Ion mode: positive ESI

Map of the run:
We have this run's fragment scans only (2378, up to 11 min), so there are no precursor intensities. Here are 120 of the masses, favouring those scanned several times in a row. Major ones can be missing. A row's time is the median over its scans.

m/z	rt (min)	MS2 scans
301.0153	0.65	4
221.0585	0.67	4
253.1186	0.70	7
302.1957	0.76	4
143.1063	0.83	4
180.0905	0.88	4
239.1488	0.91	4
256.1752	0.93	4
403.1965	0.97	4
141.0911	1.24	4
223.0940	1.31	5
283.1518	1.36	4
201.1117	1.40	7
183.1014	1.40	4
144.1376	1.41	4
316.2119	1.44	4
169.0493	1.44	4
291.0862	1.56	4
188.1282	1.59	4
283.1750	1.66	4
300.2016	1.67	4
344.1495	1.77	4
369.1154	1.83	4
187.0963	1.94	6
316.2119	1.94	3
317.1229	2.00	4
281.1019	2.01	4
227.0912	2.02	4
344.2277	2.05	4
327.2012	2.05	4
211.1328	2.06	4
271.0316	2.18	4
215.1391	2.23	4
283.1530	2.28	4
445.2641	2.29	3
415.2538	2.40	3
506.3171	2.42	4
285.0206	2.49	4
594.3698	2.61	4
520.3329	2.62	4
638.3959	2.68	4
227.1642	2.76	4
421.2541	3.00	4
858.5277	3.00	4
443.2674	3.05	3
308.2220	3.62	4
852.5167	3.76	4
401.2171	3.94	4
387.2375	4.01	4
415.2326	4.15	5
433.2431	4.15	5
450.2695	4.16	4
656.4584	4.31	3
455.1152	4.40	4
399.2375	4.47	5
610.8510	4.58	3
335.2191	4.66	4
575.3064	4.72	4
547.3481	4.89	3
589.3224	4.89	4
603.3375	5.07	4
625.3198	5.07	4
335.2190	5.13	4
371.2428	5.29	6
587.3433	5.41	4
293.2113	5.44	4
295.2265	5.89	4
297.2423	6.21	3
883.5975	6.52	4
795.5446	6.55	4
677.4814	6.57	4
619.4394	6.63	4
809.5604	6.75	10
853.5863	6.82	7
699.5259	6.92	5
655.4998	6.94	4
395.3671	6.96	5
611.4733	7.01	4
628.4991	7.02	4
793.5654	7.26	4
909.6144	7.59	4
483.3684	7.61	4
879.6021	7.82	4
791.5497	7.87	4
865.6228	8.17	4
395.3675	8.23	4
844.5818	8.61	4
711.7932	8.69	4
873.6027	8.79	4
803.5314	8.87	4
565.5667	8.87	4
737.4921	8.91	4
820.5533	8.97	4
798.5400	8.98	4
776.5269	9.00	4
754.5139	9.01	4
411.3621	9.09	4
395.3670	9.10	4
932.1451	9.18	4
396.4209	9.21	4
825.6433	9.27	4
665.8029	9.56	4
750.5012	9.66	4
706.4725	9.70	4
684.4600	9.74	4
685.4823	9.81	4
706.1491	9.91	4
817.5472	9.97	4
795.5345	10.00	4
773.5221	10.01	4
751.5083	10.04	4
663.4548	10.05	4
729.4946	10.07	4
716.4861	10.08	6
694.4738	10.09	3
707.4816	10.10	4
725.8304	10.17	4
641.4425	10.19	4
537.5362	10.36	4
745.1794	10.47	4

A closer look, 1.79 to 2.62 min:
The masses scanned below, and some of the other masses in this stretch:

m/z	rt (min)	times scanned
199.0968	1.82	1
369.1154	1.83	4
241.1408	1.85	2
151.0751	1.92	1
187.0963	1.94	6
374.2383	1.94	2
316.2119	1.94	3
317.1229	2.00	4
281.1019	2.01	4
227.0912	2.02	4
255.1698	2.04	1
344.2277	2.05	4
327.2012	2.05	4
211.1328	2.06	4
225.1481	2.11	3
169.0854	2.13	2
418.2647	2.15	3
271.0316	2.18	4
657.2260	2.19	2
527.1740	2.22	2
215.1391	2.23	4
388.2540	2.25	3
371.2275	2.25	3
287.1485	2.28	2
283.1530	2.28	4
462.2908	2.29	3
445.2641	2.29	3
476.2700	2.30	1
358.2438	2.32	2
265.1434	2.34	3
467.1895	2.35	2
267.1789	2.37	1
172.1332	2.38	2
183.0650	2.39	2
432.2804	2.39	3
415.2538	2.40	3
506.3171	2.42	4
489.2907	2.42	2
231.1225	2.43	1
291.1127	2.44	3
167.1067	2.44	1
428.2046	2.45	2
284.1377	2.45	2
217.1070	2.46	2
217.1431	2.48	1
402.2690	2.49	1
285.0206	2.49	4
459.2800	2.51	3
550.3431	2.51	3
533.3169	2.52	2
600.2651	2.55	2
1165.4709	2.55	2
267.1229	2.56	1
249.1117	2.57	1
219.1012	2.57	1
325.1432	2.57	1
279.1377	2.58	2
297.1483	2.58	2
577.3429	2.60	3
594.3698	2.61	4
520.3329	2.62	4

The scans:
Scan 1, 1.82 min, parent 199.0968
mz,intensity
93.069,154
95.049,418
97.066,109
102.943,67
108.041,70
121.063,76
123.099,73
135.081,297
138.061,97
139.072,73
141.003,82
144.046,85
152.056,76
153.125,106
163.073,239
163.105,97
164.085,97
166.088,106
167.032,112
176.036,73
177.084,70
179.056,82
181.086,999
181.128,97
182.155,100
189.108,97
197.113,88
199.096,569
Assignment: Composition C10H15O4+; not identified further. Confidence 0.91.

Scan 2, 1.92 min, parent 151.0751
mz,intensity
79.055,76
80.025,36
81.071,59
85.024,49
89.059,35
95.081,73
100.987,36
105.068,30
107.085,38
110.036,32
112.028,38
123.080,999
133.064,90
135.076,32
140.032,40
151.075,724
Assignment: Composition C9H11O2+; not identified further. Confidence 0.99.

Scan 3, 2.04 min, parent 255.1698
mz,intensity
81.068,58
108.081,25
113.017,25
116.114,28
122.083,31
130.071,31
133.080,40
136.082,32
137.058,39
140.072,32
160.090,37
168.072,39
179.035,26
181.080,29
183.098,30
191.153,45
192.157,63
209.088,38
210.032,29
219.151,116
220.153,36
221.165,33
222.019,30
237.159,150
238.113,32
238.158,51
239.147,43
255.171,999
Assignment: Mass differences fit H2O to 237.159, CH2O2 + H2O to 191.153. Fragments with one fitting formula: 108.081 C7H10N+.

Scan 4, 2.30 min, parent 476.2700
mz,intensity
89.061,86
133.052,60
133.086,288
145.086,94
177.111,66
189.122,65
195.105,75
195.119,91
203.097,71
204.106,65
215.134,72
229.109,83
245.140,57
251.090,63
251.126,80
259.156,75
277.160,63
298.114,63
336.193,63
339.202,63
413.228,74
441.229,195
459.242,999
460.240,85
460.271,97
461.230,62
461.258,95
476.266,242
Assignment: Mass differences fit NH3 to 459.242.

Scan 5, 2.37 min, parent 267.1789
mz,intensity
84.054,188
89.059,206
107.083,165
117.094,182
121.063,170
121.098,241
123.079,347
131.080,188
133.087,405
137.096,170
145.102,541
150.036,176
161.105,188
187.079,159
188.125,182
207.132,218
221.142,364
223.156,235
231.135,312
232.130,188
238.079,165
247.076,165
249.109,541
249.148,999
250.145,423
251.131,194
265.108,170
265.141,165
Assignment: Fragments with one fitting formula: 137.096 C9H13O+, 89.059 C4H9O2+. Commonly read as 89.059 (polyethylene glycol unit), though other structures fit.

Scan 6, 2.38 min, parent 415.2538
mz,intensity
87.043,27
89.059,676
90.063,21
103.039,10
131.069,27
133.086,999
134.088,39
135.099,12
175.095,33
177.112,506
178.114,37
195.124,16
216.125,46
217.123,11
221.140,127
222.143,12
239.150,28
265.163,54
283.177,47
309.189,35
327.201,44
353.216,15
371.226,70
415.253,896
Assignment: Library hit: Nonaethylene glycol; C18H38O10; [M+H]+; OCCOCCOCCOCCOCCOCCOCCOCCOCCO. Class: Organic oxygen compounds > Organooxygen compounds.

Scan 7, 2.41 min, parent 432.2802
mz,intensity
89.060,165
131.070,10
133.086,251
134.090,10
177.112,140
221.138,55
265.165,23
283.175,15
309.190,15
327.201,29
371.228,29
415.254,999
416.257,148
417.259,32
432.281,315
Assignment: Comes out with scan 6, and together they fit one molecule, C18H38O10, as [M+H]+ there and [M+NH4]+ here. [M+NH4]+ of C18H38O10, probably Nonaethylene glycol, OCCOCCOCCOCCOCCOCCOCCOCCOCCO. Confidence 0.87. Class: Organooxygen compounds.
Ranked candidates for C18H38O10 [M+NH4]+: Nonaethylene glycol, OCCOCCOCCOCCOCCOCCOCCOCCOCCO, p=87%; none of these, p=13%

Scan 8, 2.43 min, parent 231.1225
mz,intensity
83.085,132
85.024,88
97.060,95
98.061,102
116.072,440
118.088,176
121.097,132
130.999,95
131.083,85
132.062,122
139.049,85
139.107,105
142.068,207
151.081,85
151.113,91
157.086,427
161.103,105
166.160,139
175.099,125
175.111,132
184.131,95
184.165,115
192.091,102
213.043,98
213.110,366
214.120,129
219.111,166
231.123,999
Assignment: Composition C11H19O5+; not identified further. A better scan would help confirm this.

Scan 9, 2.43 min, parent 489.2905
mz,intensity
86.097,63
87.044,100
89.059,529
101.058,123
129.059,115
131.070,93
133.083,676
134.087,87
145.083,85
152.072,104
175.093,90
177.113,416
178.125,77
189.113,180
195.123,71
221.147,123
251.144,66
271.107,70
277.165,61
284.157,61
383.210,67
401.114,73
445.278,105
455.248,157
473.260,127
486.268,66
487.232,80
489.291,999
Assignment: Ion C21H45O12+, likely [M+H]+ of C21H44O12; structure open.

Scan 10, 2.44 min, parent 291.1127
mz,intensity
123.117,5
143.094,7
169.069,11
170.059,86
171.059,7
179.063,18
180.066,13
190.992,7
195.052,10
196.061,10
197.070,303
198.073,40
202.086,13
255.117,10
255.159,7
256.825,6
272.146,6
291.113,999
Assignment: Ion C18H15N2O2+, likely [M+H]+ of C18H14N2O2; structure open. A better scan would help confirm this. Confidence 0.76.

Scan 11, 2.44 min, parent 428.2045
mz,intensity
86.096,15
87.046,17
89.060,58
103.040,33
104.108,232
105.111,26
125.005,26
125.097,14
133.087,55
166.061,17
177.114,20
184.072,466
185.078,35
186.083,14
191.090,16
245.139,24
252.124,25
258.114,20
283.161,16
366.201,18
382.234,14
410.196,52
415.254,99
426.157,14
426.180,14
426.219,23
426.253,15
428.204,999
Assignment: A weak lead: LPC 9:1;O2, C17H34NO9P, [M+H]+. A better scan would help confirm this. Confidence 0.69.

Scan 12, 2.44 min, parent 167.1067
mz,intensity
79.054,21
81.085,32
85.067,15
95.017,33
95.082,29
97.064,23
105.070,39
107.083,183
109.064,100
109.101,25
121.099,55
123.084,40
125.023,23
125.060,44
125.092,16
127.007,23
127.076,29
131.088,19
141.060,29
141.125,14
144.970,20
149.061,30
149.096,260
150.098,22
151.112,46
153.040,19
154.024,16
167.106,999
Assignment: Composition C10H15O2+; not identified further. A better scan would help confirm this.

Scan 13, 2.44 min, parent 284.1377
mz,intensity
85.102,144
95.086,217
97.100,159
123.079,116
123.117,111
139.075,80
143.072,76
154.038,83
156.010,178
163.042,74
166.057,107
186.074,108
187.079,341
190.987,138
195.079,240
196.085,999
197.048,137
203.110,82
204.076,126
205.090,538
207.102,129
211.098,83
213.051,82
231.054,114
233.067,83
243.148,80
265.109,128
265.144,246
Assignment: Fragments with one fitting formula: 123.117 C9H15+, 95.086 C7H11+.

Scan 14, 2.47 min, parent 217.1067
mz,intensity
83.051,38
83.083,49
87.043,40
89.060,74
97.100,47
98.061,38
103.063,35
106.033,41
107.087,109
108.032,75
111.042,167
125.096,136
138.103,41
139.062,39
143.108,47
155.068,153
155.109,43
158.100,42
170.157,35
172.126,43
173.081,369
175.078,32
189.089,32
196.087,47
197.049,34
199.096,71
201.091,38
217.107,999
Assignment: Best ion formula, uncertain: C10H17O5+.

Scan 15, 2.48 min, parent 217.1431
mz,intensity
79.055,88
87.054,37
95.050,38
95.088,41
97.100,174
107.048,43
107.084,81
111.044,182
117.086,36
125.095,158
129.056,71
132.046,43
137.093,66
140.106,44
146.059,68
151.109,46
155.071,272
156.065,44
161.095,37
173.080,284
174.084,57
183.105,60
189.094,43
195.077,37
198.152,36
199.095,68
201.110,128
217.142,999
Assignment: Best ion formula, uncertain: C11H21O4+.

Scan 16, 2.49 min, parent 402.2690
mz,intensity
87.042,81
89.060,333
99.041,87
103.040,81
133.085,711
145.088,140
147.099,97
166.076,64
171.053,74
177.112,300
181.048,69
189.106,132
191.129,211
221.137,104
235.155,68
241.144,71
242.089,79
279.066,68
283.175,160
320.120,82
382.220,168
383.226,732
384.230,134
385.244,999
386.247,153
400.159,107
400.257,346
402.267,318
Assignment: Best ion formula, uncertain: C17H40NO9+. Confidence 0.58.
Ranked candidates for C17H36O9 [M+NH4]+: COCCOCCOCCOCCOCCOCCOCCOCCO, p=33%; none of these, p=67%

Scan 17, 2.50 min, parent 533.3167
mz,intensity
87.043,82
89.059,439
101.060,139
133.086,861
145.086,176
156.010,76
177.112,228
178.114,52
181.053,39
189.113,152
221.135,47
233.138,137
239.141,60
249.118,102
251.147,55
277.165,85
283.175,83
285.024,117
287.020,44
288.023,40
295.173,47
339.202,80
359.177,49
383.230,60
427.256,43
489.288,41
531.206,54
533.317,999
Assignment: Ion C23H49O13+, likely [M+H]+ of C23H48O13; structure open. Confidence 0.78.
Ranked candidates for C23H48O13 [M+H]+: OCCOCCOCCOCCOCCOCC(O)COCCOCCOCCOCCOCCO (in silico), p=5%; OCCOCCOCCOCCOCCOCCOCC(O)COCCOCCOCCOCCO (in silico), p=3%; OCCOCCOCCOCC(COCCOCCO)(COCCOCCO)COCCOCCO, p=3%; none of these, p=89%

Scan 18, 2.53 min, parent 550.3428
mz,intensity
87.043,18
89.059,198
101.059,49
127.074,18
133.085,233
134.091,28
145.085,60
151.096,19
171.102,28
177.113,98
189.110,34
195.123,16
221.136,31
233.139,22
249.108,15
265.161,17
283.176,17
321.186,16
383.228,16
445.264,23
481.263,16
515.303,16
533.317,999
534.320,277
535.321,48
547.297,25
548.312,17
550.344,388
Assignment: Comes out with scan 17, and the two masses fit one molecule, C23H48O13, as [M+H]+ there and [M+NH4]+ here. So this ion is probably C23H52NO13+.
Ranked candidates for C23H48O13 [M+NH4]+: OCCOCCOCCOCCOCCOCC(O)COCCOCCOCCOCCOCCO (in silico), p=9%; OCCOCCOCCOCCOCCOCCOCC(O)COCCOCCOCCOCCO (in silico), p=4%; none of these, p=87%

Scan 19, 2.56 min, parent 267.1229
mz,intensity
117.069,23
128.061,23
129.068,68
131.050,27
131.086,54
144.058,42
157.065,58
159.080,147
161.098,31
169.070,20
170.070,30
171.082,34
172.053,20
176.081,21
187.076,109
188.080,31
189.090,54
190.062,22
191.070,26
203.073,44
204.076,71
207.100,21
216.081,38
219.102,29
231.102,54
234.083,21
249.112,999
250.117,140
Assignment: Ion C14H19O5+, likely [M+H]+ of C14H18O5; structure open. A better scan would help confirm this. Confidence 0.91.

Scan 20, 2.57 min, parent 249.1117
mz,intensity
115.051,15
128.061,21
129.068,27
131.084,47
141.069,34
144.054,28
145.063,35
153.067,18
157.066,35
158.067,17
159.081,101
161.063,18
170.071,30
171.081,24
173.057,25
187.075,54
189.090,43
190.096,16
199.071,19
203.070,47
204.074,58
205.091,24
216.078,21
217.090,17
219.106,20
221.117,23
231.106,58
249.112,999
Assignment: Appears at about the same time as scan 19, and the two masses fit one molecule, C14H18O5, as [M+H]+ there and [M+H-H2O]+ here. The ion is then C14H17O4+.

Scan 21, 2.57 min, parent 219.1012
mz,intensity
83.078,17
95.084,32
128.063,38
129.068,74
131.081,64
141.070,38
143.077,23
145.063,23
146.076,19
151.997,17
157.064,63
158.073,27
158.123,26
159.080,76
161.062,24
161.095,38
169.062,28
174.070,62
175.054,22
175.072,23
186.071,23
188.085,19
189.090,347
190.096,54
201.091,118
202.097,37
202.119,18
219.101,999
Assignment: Ion C13H15O3+, likely [M+H]+ of C13H14O3; structure open. A better scan would help confirm this. Confidence 0.77.

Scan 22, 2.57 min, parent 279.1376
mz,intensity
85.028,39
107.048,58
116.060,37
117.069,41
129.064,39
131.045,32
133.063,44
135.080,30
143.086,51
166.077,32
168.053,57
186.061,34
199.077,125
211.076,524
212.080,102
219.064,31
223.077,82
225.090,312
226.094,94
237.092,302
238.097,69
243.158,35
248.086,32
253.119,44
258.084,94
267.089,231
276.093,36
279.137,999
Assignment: Ion C19H19O2+, likely [M+H]+ of C19H18O2; structure open.

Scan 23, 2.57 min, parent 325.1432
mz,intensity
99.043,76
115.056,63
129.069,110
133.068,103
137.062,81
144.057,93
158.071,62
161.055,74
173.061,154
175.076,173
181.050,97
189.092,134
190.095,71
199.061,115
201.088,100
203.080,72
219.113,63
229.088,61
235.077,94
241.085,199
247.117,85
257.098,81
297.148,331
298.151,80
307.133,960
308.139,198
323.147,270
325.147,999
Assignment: Mass differences fit H2O to 307.133, CO to 297.148. Fragments with one fitting formula: 158.071 C9H8N3+.

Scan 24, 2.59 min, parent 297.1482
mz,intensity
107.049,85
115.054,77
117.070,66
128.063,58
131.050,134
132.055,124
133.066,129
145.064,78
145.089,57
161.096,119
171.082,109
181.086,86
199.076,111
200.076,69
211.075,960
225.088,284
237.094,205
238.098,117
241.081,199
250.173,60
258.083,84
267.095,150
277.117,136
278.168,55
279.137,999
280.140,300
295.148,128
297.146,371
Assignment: Ion C19H21O3+, likely [M+H]+ of C19H20O3; structure open. A better scan would help confirm this. Confidence 0.81.

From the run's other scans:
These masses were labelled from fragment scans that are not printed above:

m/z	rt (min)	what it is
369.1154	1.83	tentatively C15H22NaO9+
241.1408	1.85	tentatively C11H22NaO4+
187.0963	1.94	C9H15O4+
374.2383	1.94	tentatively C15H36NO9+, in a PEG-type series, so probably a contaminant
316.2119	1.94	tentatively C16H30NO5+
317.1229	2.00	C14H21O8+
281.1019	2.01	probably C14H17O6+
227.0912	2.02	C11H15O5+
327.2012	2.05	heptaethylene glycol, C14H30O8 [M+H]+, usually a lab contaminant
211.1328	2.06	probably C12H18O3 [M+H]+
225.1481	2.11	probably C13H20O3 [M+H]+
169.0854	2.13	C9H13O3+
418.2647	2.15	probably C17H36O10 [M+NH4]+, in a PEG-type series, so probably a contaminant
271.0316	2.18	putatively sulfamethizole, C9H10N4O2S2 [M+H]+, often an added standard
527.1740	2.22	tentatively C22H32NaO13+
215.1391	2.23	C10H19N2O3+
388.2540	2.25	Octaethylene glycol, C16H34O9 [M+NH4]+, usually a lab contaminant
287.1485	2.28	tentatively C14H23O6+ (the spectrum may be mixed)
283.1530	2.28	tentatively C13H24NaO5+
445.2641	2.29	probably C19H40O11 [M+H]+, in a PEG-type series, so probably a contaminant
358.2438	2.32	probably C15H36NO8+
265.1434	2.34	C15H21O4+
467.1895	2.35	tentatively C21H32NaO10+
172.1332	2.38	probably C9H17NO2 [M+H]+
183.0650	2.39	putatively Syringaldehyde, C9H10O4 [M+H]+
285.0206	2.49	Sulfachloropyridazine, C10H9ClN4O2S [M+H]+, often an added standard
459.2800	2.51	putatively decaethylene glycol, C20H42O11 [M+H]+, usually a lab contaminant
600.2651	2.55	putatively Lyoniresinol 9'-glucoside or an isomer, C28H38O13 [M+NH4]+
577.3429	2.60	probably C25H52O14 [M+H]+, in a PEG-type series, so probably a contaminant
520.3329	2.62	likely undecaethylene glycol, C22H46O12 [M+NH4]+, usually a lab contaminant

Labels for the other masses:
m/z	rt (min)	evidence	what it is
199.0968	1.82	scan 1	C10H15O4+
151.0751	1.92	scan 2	C9H11O2+
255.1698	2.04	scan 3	not assigned
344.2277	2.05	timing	probably [M+NH4]+ of the molecule that gives 327.2012 (heptaethylene glycol), usually a lab contaminant
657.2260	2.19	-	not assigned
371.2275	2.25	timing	probably [M+H]+ of the molecule that gives 388.2540 (Octaethylene glycol), usually a lab contaminant
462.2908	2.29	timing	probably [M+NH4]+ of the molecule that gives 445.2641 (C19H40O11), in a PEG-type series, so probably a contaminant
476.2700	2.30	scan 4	not assigned
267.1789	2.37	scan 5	not assigned
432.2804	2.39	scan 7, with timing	probably [M+NH4]+ of the molecule that gives 415.2538 (putatively Nonaethylene glycol), usually a lab contaminant
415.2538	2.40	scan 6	putatively Nonaethylene glycol, C18H38O10 [M+H]+, usually a lab contaminant
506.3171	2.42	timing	probably [M+NH4]+ of the molecule that gives 489.2907 (C21H44O12), in a PEG-type series, so probably a contaminant
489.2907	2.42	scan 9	probably C21H44O12 [M+H]+, in a PEG-type series, so probably a contaminant
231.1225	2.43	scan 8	probably C11H19O5+
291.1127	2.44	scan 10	probably C18H14N2O2 [M+H]+
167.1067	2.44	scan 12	probably C10H15O2+
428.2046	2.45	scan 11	tentatively LPC 9:1;O2, C17H34NO9P [M+H]+
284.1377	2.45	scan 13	not assigned
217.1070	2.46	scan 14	tentatively C10H17O5+
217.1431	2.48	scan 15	tentatively C11H21O4+
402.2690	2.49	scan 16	tentatively C17H40NO9+
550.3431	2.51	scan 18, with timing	probably [M+NH4]+ of the molecule that gives 533.3169 (C23H48O13), in a PEG-type series, so probably a contaminant
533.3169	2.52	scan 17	probably C23H48O13 [M+H]+, in a PEG-type series, so probably a contaminant
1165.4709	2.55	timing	probably [2M+H]+ of the molecule that gives 600.2651 (putatively Lyoniresinol 9'-glucoside or an isomer)
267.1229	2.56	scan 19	probably C14H18O5 [M+H]+
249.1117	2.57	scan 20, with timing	probably [M+H-H2O]+ of the molecule that gives 267.1229 (C14H18O5)
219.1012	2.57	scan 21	probably C13H14O3 [M+H]+
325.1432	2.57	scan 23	not assigned
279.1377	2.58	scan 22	probably C19H18O2 [M+H]+
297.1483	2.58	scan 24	probably C19H20O3 [M+H]+
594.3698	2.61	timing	probably [M+NH4]+ of the molecule that gives 577.3429 (C25H52O14), in a PEG-type series, so probably a contaminant

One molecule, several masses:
- At 2.05 min, 2 masses probably come from one molecule, heptaethylene glycol (C14H30O8), usually a lab contaminant: 327.2012 [M+H]+ and 344.2277 [M+NH4]+.
- At 2.25 min, 2 masses probably come from one molecule, Octaethylene glycol (C16H34O9), usually a lab contaminant: 388.2540 [M+NH4]+ and 371.2275 [M+H]+.
- At 2.29 min, 2 masses probably come from one molecule, C19H40O11, in a PEG-type series, so probably a contaminant: 445.2641 [M+H]+ and 462.2908 [M+NH4]+.
- At 2.40 min, 2 masses probably come from one molecule, putatively Nonaethylene glycol (C18H38O10), usually a lab contaminant: 415.2538 [M+H]+ and 432.2804 [M+NH4]+.
- At 2.42 min, 2 masses probably come from one molecule, C21H44O12, in a PEG-type series, so probably a contaminant: 489.2907 [M+H]+ and 506.3171 [M+NH4]+.
- At 2.52 min, 2 masses probably come from one molecule, C23H48O13, in a PEG-type series, so probably a contaminant: 533.3169 [M+H]+ and 550.3431 [M+NH4]+.
- At 2.55 min, 2 masses probably come from one molecule, putatively Lyoniresinol 9'-glucoside or an isomer (C28H38O13): 600.2651 [M+NH4]+ and 1165.4709 [2M+H]+.
- At 2.56 min, 2 masses probably come from one molecule, C14H18O5: 267.1229 [M+H]+ and 249.1117 [M+H-H2O]+.
- At 2.60 min, 2 masses probably come from one molecule, C25H52O14, in a PEG-type series, so probably a contaminant: 577.3429 [M+H]+ and 594.3698 [M+NH4]+.